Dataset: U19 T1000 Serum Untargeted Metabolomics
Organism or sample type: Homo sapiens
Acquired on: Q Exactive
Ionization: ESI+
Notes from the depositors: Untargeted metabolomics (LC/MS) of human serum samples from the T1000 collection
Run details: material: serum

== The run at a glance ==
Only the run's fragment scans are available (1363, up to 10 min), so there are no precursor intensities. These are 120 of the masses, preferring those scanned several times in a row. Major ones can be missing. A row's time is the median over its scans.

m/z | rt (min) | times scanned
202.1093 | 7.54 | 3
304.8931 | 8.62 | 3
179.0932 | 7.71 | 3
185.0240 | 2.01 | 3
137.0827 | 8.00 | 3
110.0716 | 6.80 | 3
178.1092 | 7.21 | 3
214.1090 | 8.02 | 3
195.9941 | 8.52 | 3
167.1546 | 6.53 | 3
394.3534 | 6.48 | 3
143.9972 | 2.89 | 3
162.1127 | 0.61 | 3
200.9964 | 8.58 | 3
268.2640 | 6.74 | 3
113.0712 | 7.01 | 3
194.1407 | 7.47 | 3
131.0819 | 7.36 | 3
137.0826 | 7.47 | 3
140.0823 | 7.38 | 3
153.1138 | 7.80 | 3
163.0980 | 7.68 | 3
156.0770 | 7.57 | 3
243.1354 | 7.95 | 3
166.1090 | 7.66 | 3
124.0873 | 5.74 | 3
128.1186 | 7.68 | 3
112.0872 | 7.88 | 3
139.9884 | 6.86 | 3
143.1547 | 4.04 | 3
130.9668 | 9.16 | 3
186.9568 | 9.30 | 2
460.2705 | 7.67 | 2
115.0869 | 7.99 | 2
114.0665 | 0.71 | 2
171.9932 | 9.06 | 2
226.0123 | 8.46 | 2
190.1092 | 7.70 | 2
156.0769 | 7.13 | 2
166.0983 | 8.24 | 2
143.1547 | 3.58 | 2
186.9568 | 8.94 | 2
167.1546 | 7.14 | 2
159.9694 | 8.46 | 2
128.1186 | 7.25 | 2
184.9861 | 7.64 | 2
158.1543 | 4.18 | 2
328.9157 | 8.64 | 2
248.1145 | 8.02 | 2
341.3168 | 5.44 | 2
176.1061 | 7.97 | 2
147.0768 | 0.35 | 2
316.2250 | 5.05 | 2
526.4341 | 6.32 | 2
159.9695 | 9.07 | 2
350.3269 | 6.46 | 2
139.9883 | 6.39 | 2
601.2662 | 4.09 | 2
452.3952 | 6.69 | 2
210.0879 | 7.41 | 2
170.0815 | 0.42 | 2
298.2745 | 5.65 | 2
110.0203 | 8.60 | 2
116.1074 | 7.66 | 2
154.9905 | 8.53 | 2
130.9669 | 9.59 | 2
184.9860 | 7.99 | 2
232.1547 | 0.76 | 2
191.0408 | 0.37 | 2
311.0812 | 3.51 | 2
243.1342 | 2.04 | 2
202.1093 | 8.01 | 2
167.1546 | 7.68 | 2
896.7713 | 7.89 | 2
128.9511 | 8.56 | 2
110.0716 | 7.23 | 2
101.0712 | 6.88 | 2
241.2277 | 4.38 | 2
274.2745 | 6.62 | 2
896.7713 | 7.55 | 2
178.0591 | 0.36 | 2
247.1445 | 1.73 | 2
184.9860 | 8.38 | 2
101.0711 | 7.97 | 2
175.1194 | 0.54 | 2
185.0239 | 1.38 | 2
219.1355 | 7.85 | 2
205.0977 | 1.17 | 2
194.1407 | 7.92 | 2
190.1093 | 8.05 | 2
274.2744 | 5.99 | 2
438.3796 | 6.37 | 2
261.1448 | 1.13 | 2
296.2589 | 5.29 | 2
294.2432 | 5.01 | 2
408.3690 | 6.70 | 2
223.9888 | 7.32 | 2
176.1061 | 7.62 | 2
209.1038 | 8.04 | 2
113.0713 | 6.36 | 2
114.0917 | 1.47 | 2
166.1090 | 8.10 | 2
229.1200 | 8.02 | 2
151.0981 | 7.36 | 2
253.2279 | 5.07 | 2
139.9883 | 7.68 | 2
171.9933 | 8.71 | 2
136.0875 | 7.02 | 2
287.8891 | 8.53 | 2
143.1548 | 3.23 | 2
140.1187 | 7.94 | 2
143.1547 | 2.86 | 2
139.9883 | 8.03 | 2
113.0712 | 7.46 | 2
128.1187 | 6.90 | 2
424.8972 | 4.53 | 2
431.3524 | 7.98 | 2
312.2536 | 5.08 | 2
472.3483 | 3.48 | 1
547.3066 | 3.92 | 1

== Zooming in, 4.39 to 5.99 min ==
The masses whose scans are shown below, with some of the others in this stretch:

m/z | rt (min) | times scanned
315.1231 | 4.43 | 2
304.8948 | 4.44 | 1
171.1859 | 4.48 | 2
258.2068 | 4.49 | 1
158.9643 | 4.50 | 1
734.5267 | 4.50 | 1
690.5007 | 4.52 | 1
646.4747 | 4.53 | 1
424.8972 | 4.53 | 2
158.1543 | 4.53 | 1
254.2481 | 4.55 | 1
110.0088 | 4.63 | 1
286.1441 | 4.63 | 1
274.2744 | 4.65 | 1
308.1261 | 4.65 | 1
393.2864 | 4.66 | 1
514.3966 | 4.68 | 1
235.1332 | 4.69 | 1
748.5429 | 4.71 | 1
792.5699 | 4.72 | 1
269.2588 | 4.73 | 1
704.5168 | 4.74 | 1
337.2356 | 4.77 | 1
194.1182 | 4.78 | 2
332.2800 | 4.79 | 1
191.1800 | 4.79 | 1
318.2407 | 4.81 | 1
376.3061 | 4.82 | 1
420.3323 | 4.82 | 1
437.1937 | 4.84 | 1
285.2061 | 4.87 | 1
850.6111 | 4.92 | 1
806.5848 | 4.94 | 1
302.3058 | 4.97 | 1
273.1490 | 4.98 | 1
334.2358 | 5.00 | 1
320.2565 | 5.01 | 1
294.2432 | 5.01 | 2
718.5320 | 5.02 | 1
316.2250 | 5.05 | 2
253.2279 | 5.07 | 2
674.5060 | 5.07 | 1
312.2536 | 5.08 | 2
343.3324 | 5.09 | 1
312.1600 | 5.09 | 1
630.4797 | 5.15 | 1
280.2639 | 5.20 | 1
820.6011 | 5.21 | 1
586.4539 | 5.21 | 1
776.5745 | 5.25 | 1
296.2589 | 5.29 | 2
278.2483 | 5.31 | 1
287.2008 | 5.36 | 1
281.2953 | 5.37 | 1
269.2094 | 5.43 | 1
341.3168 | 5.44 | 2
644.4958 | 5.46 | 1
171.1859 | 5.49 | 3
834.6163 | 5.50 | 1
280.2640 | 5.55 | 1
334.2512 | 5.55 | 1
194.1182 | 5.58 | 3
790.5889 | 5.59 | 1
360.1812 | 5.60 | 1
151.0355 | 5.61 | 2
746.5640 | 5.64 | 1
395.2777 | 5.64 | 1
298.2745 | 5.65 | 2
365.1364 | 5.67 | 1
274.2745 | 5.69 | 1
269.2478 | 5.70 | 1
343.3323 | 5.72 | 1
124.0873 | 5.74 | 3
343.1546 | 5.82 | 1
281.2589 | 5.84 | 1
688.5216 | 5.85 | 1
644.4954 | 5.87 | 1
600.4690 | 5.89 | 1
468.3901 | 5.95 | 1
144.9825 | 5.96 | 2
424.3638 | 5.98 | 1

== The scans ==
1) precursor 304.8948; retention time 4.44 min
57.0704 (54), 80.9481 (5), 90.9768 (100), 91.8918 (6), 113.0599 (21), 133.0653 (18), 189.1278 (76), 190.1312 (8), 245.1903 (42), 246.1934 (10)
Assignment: Reads as inorganic or metal-containing ion. A better scan would help confirm this. (p = 0.78)

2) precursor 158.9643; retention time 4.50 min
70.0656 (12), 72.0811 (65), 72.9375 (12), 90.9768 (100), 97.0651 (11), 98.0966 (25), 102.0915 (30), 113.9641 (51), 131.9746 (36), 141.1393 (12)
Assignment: Reads as salt cluster ion. A better scan would help confirm this. (p = 0.78)

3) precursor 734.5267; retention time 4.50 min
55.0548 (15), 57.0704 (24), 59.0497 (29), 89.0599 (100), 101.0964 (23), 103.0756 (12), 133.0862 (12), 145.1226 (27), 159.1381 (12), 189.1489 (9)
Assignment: Likely formula C35H72O14 ([M+NH4]+, ion C35H76NO14+). (p = 0.88).
Peaks: m/z 189.1489 C10H21O3+; m/z 159.1381 C9H19O2+; m/z 145.1226 C8H17O2+; m/z 133.0862 C6H13O3+; m/z 103.0756 C5H11O2+; m/z 101.0964 C6H13O+; m/z 89.0599 C4H9O2+; m/z 59.0497 C3H7O+; m/z 57.0704 C4H9+; m/z 55.0548 C4H7+

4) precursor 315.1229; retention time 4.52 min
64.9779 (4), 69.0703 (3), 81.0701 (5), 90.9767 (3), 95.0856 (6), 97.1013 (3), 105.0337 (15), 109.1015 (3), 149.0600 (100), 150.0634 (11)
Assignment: [M+H]+ of C18H18O5; best candidate, uncertain: Diethylene glycol dibenzoate, O=C(OCCOCCOC(=O)c1ccccc1)c1ccccc1. (p = 0.65).
Peaks: m/z 149.0600 C9H9O2+; m/z 105.0337 C7H5O+; m/z 95.0856 C7H11+; m/z 81.0701 C6H9+
Structure candidates for C18H18O5 [M+H]+, most likely first: 0.65 Diethylene glycol dibenzoate, O=C(OCCOCCOC(=O)c1ccccc1)c1ccccc1; 0.35 not listed

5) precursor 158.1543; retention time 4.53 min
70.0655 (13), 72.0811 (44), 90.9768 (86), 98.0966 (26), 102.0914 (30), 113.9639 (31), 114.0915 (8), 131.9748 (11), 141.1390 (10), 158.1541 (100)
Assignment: Likely formula C9H19NO ([M+H]+, ion C9H20NO+).

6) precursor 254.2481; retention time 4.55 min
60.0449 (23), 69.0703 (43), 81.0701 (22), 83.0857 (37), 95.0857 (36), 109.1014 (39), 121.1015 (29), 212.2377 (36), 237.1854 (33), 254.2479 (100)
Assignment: Ion formula probably C16H32NO+. (p = 0.84).
Peaks: m/z 254.2479 precursor; m/z 212.2377 C14H30N+; m/z 121.1015 C9H13+; m/z 109.1014 C8H13+; m/z 95.0857 C7H11+; m/z 83.0857 C6H11+; m/z 81.0701 C6H9+; m/z 69.0703 C5H9+; m/z 60.0449 C2H6NO+

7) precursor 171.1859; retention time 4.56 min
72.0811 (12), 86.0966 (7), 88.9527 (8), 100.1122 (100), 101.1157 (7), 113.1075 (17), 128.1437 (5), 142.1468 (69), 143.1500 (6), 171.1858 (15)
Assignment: Likely formula C10H22N2 ([M+H]+, ion C10H23N2+). (p = 0.88).
Peaks: m/z 171.1858 precursor; m/z 128.1437 C8H18N+; m/z 113.1075 C6H13N2+; m/z 100.1122 C6H14N+; m/z 86.0966 C5H12N+; m/z 72.0811 C4H10N+
Structure candidates for C10H22N2 [M+H]+, most likely first: 0.17 N,N,N',N'-tetraethylethene-1,2-diamine, CCN(C=CN(CC)CC)CC; 0.83 not listed

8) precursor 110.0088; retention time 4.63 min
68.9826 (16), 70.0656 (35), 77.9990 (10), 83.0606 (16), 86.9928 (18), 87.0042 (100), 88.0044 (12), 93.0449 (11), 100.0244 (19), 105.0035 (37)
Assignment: Probably not a sample metabolite as such: magnesium adduct ion, MgC3H4NO2+. (p = 0.78)

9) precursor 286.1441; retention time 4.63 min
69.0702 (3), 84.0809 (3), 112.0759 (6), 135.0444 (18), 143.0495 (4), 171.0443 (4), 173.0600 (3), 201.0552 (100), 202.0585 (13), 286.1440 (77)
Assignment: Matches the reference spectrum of Piperine. Formula C17H19NO3, ion [M+H]+, structure O=C(C=CC=Cc1ccc2c(c1)OCO2)N1CCCCC1.
Peaks: m/z 286.1440 precursor; m/z 201.0552 C12H9O3+ (piece *C(=O)C=CC=Cc1ccc2c(c1)OCO2); m/z 173.0600 C11H9O2+ (piece *C=CC=Cc1ccc2c(c1)OCO2); m/z 171.0443 C11H7O2+; m/z 143.0495 C10H7O+; m/z 135.0444 C8H7O2+; m/z 112.0759 C6H10NO+ (piece *C(=O)N1CCCCC1); m/z 84.0809 C5H10N+ tetrahydropyridinium (piperidine type)

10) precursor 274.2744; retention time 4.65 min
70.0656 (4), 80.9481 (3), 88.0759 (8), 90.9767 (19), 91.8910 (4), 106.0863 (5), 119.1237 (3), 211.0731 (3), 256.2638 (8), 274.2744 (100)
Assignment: The ion is C16H36NO2+.

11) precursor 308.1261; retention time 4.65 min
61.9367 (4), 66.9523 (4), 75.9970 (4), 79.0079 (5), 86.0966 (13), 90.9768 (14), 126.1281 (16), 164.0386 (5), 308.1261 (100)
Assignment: Comes out with scan 9, and together they fit one molecule, C17H19NO3, as [M+H]+ there and [M+Na]+ here. The ion is then C17H19NNaO3+.

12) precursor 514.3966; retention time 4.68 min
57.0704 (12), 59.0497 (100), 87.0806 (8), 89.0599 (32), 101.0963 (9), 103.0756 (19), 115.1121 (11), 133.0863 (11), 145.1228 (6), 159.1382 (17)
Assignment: Ion formula probably C25H56NO9+. (p = 0.58).
Peaks: m/z 159.1382 C9H19O2+; m/z 145.1228 C8H17O2+; m/z 133.0863 C6H13O3+; m/z 115.1121 C7H15O+; m/z 103.0756 C5H11O2+; m/z 101.0963 C6H13O+; m/z 89.0599 C4H9O2+; m/z 87.0806 C5H11O+; m/z 59.0497 C3H7O+; m/z 57.0704 C4H9+

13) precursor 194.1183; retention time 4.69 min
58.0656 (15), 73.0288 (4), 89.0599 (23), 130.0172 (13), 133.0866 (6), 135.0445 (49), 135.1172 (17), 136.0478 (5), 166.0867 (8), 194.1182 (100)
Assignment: Ion formula probably C11H16NO2+. (p = 0.66).
Peaks: m/z 194.1182 precursor; m/z 166.0867 C9H12NO2+; m/z 135.1172 C10H15+; m/z 135.0445 C8H7O2+; m/z 73.0288 C3H5O2+; m/z 58.0656 C3H8N+
Structure candidates for C11H16NO2 [M]+, most likely first: 0.38 (3-carboxyphenyl)methyl-trimethylazanium, C[N+](C)(C)Cc1cccc(C(=O)O)c1; 0.05 (4-carboxyphenyl)methyl-trimethylazanium, C[N+](C)(C)Cc1ccc(C(=O)O)cc1; 0.57 not listed

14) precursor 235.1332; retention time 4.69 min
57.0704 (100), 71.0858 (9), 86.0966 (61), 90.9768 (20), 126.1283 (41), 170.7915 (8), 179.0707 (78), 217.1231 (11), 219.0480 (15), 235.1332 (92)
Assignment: Losses from the precursor: H2O to 217.1231, C4H8 to 179.0707. Small ions: 126.1283 C8H16N+, 86.0966 C5H12N+, 71.0858 C5H11+, 57.0704 C4H9+.

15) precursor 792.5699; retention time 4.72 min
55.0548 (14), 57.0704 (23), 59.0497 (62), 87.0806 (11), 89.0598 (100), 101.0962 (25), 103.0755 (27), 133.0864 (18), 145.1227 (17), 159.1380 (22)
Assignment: Ion formula probably C38H82NO15+. (p = 0.76).
Peaks: m/z 159.1380 C9H19O2+; m/z 145.1227 C8H17O2+; m/z 133.0864 C6H13O3+; m/z 103.0755 C5H11O2+; m/z 101.0962 C6H13O+; m/z 89.0598 C4H9O2+; m/z 87.0806 C5H11O+; m/z 59.0497 C3H7O+; m/z 57.0704 C4H9+; m/z 55.0548 C4H7+

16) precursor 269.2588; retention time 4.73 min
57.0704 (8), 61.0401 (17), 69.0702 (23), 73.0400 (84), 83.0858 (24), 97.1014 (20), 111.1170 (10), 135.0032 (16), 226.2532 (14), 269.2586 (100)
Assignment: Likely formula C16H32N2O ([M+H]+, ion C16H33N2O+). (p = 0.78).
Peaks: m/z 269.2586 precursor; m/z 226.2532 C15H32N+; m/z 111.1170 C8H15+; m/z 97.1014 C7H13+; m/z 83.0858 C6H11+; m/z 73.0400 C2H5N2O+; m/z 69.0702 C5H9+; m/z 57.0704 C4H9+

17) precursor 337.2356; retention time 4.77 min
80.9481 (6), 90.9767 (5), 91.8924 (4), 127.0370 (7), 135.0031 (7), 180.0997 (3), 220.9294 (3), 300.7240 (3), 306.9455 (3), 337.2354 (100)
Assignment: The ion is C18H34NaO4+. This ion alone may not settle the call.

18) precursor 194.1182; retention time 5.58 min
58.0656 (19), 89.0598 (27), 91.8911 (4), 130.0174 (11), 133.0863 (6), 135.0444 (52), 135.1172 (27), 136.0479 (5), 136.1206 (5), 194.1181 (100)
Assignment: Ion formula probably C11H16NO2+. (p = 0.80).
Peaks: m/z 194.1181 precursor; m/z 135.1172 C10H15+; m/z 135.0444 C8H7O2+; m/z 58.0656 C3H8N+

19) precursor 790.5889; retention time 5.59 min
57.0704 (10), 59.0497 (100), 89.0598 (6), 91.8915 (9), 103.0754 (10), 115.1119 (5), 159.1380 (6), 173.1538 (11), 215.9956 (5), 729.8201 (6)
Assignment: Small ions: 173.1538 C10H21O2+, 159.1380 C9H19O2+, 115.1119 C7H15O+, 103.0754 C5H11O2+, 89.0598 C4H9O2+, 59.0497 C3H7O+, 57.0704 C4H9+.

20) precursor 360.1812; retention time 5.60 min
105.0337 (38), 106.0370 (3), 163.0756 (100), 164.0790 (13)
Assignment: [M+NH4]+ of C20H22O5; best candidate, uncertain: Di(propylene glycol) dibenzoate, CC(COCC(C)OC(=O)c1ccccc1)OC(=O)c1ccccc1. (p = 0.55). Class: Benzene and substituted derivatives.
Peaks: m/z 163.0756 C10H11O2+; m/z 105.0337 C7H5O+
Structure candidates for C20H22O5 [M+NH4]+, most likely first: 0.55 Di(propylene glycol) dibenzoate, CC(COCC(C)OC(=O)c1ccccc1)OC(=O)c1ccccc1; 0.14 2-(2-benzoyloxypropoxy)propyl benzoate, CC(COC(=O)c1ccccc1)OCC(C)OC(=O)c1ccccc1; 0.06 2-(1-benzoyloxypropan-2-yloxy)propyl benzoate, CC(COC(=O)c1ccccc1)OC(C)COC(=O)c1ccccc1; 0.04 3-(3-benzoyloxypropoxy)propyl benzoate, O=C(OCCCOCCCOC(=O)c1ccccc1)c1ccccc1; 0.21 not listed

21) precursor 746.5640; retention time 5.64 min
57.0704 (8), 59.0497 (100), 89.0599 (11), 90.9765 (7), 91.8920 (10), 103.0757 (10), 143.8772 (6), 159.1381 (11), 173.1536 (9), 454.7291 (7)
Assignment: Likely formula C37H76O13 ([M+NH4]+, ion C37H80NO13+). (p = 0.75).
Peaks: m/z 173.1536 C10H21O2+; m/z 159.1381 C9H19O2+; m/z 103.0757 C5H11O2+; m/z 89.0599 C4H9O2+; m/z 59.0497 C3H7O+; m/z 57.0704 C4H9+
Structure candidates for C37H76O13 [M+NH4]+, most likely first: 0.14 CCCCCCCOCCOCCOCCOCCOCCOCCOCCOCCOCCOCCOCCOCCOCCCCCC; 0.12 CCCCCCCCOCCOCCOCCOCCOCCOCCOCCOCCOCCOCCOCCOCCOCCCCC; 0.06 CCCCCCCCCCOCCOCCOCCOCCOCCOCCOCCOCCOCCOCCOCCOCCOC(C)C; 0.06 CCCCCCCCCCCCOCCOCCOCCOCCOCCOCCOCCOCCOCCOCCOCCOCCOC; 0.62 not listed

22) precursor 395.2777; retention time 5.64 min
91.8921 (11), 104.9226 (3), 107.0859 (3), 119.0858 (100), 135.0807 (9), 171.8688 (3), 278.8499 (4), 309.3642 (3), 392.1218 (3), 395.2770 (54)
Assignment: Likely formula C21H40O5 ([M+Na]+, ion C21H40NaO5+). This ion alone may not settle the call. (p = 0.85).
Peaks: m/z 395.2770 precursor; m/z 135.0807 C9H11O+; m/z 119.0858 C9H11+

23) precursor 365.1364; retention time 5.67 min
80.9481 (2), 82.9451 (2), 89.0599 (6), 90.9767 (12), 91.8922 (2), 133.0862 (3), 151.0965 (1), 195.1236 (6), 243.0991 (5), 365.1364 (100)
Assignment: Ion formula probably C20H22NaO5+. This ion alone may not settle the call.

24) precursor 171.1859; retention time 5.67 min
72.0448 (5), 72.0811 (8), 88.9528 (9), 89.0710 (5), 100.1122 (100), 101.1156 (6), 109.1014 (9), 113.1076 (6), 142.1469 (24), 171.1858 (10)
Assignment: Likely formula C10H22N2 ([M+H]+, ion C10H23N2+). (p = 0.87).
Peaks: m/z 171.1858 precursor; m/z 113.1076 C6H13N2+; m/z 100.1122 C6H14N+; m/z 72.0811 C4H10N+
Structure candidates for C10H22N2 [M+H]+, most likely first: 0.17 N,N,N',N'-tetraethylethene-1,2-diamine, CCN(C=CN(CC)CC)CC; 0.83 not listed

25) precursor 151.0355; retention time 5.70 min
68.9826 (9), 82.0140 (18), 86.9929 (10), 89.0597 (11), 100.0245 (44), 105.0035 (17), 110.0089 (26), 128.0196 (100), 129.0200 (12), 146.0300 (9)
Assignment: Probably not a sample metabolite as such: magnesium adduct ion, MgC5H7N2O2+. (p = 0.79)

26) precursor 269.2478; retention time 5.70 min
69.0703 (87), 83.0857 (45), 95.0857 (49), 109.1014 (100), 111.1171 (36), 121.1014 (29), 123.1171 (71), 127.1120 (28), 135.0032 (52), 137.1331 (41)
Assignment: Likely formula C17H32O2 ([M+H]+, ion C17H33O2+). (p = 0.85).
Peaks: m/z 137.1331 C10H17+; m/z 127.1120 C8H15O+; m/z 123.1171 C9H15+; m/z 121.1014 C9H13+; m/z 111.1171 C8H15+; m/z 109.1014 C8H13+; m/z 95.0857 C7H11+; m/z 83.0857 C6H11+; m/z 69.0703 C5H9+
Structure candidates for C17H32O2 [M+H]+, most likely first: 0.16 CC(O)CC1C(C)(O)CCC2C(C)(C)CCCC21C; 0.84 not listed

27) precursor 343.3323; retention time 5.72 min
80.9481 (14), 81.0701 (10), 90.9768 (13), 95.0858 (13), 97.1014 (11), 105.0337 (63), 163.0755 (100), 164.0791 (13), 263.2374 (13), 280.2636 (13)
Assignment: Ion formula probably C20H43N2O2+. This ion alone may not settle the call.

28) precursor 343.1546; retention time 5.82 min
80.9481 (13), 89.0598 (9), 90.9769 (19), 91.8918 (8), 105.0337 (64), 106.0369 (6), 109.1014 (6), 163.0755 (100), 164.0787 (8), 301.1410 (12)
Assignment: Ion formula probably C20H23O5+. This ion alone may not settle the call. (p = 0.78).
Peaks: m/z 163.0755 C10H11O2+; m/z 109.1014 C8H13+; m/z 105.0337 C7H5O+

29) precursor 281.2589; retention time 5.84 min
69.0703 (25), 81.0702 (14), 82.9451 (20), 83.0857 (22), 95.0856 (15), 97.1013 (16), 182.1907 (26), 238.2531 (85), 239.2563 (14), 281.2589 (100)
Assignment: Likely formula C17H32N2O ([M+H]+, ion C17H33N2O+). (p = 0.77).
Peaks: m/z 281.2589 precursor; m/z 238.2531 C16H32N+; m/z 182.1907 C12H24N+; m/z 97.1013 C7H13+; m/z 95.0856 C7H11+; m/z 83.0857 C6H11+; m/z 81.0702 C6H9+; m/z 69.0703 C5H9+

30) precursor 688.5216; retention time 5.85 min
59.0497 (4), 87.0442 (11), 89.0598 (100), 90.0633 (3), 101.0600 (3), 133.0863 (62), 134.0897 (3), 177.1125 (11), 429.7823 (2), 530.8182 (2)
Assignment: Likely formula C34H70O12 ([M+NH4]+, ion C34H74NO12+). (p = 0.86).
Peaks: m/z 177.1125 C8H17O4+; m/z 133.0863 C6H13O3+; m/z 89.0598 C4H9O2+; m/z 87.0442 C4H7O2+; m/z 59.0497 C3H7O+
Structure candidates for C34H70O12 [M+NH4]+, most likely first: 0.36 CCCCCCCCCCCCOCCOCCOCCOCCOCCOCCOCCOCCOCCOCCOCCO; 0.04 CCCCCCCCCCC(C)OCCOCCOCCOCCOCCOCCOCCOCCOCCOCCOCCO (in silico); 0.60 not listed

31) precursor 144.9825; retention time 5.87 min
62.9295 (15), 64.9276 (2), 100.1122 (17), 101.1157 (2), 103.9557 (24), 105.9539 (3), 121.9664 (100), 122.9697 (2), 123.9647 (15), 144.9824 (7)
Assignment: Reads as inorganic or metal-containing ion. (p = 0.80)

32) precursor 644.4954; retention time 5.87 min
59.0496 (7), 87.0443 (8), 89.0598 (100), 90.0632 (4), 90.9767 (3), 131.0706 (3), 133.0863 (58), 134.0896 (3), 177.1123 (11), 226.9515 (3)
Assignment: Tentatively CCCCCCCCCCCCOCCOCCOCCOCCOCCOCCOCCOCCOCCOCCO or a related isomer (C32H66O11, [M+NH4]+). (p = 0.66).
Peaks: m/z 177.1123 C8H17O4+; m/z 133.0863 C6H13O3+; m/z 89.0598 C4H9O2+; m/z 87.0443 C4H7O2+; m/z 59.0496 C3H7O+

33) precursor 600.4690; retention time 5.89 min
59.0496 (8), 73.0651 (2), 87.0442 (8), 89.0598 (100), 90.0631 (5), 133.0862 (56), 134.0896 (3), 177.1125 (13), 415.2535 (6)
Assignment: Likely Polidocanol, CCCCCCCCCCCCOCCOCCOCCOCCOCCOCCOCCOCCOCCO or a close isomer (C30H62O10, [M+NH4]+). (p = 0.85).
Peaks: m/z 415.2535 C18H39O10+; m/z 177.1125 C8H17O4+; m/z 133.0862 C6H13O3+; m/z 89.0598 C4H9O2+; m/z 87.0442 C4H7O2+; m/z 59.0496 C3H7O+

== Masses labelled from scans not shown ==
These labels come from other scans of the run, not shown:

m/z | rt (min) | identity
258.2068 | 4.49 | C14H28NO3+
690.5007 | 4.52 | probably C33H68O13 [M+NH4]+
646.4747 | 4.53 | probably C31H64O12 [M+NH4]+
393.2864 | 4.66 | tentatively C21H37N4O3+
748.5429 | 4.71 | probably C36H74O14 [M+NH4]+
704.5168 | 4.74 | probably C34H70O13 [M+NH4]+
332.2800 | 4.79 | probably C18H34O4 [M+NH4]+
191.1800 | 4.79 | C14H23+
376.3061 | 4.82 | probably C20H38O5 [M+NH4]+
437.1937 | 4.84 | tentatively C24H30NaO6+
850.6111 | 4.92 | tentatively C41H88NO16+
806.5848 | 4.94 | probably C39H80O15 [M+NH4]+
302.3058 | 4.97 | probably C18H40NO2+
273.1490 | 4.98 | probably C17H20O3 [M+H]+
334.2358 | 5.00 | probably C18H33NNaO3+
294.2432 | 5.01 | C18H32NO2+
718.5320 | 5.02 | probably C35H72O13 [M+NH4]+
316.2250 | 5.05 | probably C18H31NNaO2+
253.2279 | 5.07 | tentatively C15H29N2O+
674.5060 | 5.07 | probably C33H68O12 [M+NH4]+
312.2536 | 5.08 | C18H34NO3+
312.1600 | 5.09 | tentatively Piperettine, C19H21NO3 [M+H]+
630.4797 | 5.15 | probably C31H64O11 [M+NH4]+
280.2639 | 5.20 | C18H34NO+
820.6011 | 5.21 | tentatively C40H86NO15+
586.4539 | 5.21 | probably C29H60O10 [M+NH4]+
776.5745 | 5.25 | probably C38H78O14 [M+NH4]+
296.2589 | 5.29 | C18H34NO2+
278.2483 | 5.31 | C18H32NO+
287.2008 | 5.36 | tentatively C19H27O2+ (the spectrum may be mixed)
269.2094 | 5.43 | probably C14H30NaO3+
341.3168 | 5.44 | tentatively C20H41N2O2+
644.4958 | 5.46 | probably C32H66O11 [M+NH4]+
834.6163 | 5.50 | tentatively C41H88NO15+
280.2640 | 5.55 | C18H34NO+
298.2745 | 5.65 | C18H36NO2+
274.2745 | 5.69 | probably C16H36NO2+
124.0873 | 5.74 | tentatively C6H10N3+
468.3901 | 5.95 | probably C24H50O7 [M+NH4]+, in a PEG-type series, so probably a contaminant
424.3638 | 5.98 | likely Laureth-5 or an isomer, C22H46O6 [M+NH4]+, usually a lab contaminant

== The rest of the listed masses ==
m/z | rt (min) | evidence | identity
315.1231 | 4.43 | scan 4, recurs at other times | tentatively Diethylene glycol dibenzoate, C18H18O5 [M+H]+, usually a lab contaminant (perhaps background, or a peak's tail)
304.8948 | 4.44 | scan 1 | probably an inorganic or metal-containing ion
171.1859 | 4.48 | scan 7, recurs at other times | probably C10H22N2 [M+H]+ (perhaps background, or a peak's tail)
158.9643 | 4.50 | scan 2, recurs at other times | probably a salt cluster ion (perhaps background, or a peak's tail)
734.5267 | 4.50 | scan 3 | probably C35H72O14 [M+NH4]+
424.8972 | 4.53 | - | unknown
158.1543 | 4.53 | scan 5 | probably C9H19NO [M+H]+
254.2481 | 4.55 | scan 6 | tentatively C16H32NO+
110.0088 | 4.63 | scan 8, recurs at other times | probably a magnesium adduct ion (perhaps background, or a peak's tail)
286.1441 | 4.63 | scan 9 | putatively Piperine, C17H19NO3 [M+H]+
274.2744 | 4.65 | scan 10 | probably C16H36NO2+
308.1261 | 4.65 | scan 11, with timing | probably [M+Na]+ of the molecule that gives 286.1441 (putatively Piperine)
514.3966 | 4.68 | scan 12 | tentatively C25H56NO9+
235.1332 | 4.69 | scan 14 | unknown
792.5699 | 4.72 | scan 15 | tentatively C38H82NO15+
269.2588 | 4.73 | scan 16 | probably C16H32N2O [M+H]+
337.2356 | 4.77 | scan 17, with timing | probably [M+Na]+ of the molecule that gives 332.2800 (C18H34O4)
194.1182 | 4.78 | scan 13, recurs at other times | tentatively C11H16NO2+ (perhaps background, or a peak's tail)
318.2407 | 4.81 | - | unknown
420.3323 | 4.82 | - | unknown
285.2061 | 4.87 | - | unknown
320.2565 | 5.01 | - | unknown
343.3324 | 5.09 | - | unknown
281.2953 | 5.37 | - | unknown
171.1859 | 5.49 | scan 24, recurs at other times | probably C10H22N2 [M+H]+ (perhaps background, or a peak's tail)
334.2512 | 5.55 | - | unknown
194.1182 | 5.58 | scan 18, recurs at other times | tentatively C11H16NO2+ (perhaps background, or a peak's tail)
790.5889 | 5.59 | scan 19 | unknown
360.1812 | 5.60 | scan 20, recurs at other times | tentatively Di(propylene glycol) dibenzoate, C20H22O5 [M+NH4]+, usually a lab contaminant (perhaps background, or a peak's tail)
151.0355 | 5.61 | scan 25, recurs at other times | probably a magnesium adduct ion (perhaps background, or a peak's tail)
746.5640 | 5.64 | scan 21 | probably C37H76O13 [M+NH4]+
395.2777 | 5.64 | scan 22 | probably C21H40O5 [M+Na]+
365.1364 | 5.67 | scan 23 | tentatively C20H22NaO5+
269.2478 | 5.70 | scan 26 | probably C17H32O2 [M+H]+
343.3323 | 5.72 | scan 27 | tentatively C20H43N2O2+
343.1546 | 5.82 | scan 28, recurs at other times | tentatively C20H23O5+ (perhaps background, or a peak's tail)
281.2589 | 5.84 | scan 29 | probably C17H32N2O [M+H]+
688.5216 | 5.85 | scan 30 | probably C34H70O12 [M+NH4]+
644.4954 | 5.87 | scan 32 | tentatively CCCCCCCCCCCCOCCOCCOCCOCCOCCOCCOCCOCCOCCOCCO or an isomer, C32H66O11 [M+NH4]+, usually a lab contaminant
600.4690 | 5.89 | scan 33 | likely Polidocanol or an isomer, C30H62O10 [M+NH4]+, usually a lab contaminant
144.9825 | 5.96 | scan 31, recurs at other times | probably an inorganic or metal-containing ion (perhaps background, or a peak's tail)

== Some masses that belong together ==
- At 4.63 min, 2 masses probably come from one molecule, putatively Piperine (C17H19NO3): 286.1441 [M+H]+ and 308.1261 [M+Na]+.
- At 4.79 min, 2 masses probably come from one molecule, C18H34O4: 332.2800 [M+NH4]+ and 337.2356 [M+Na]+.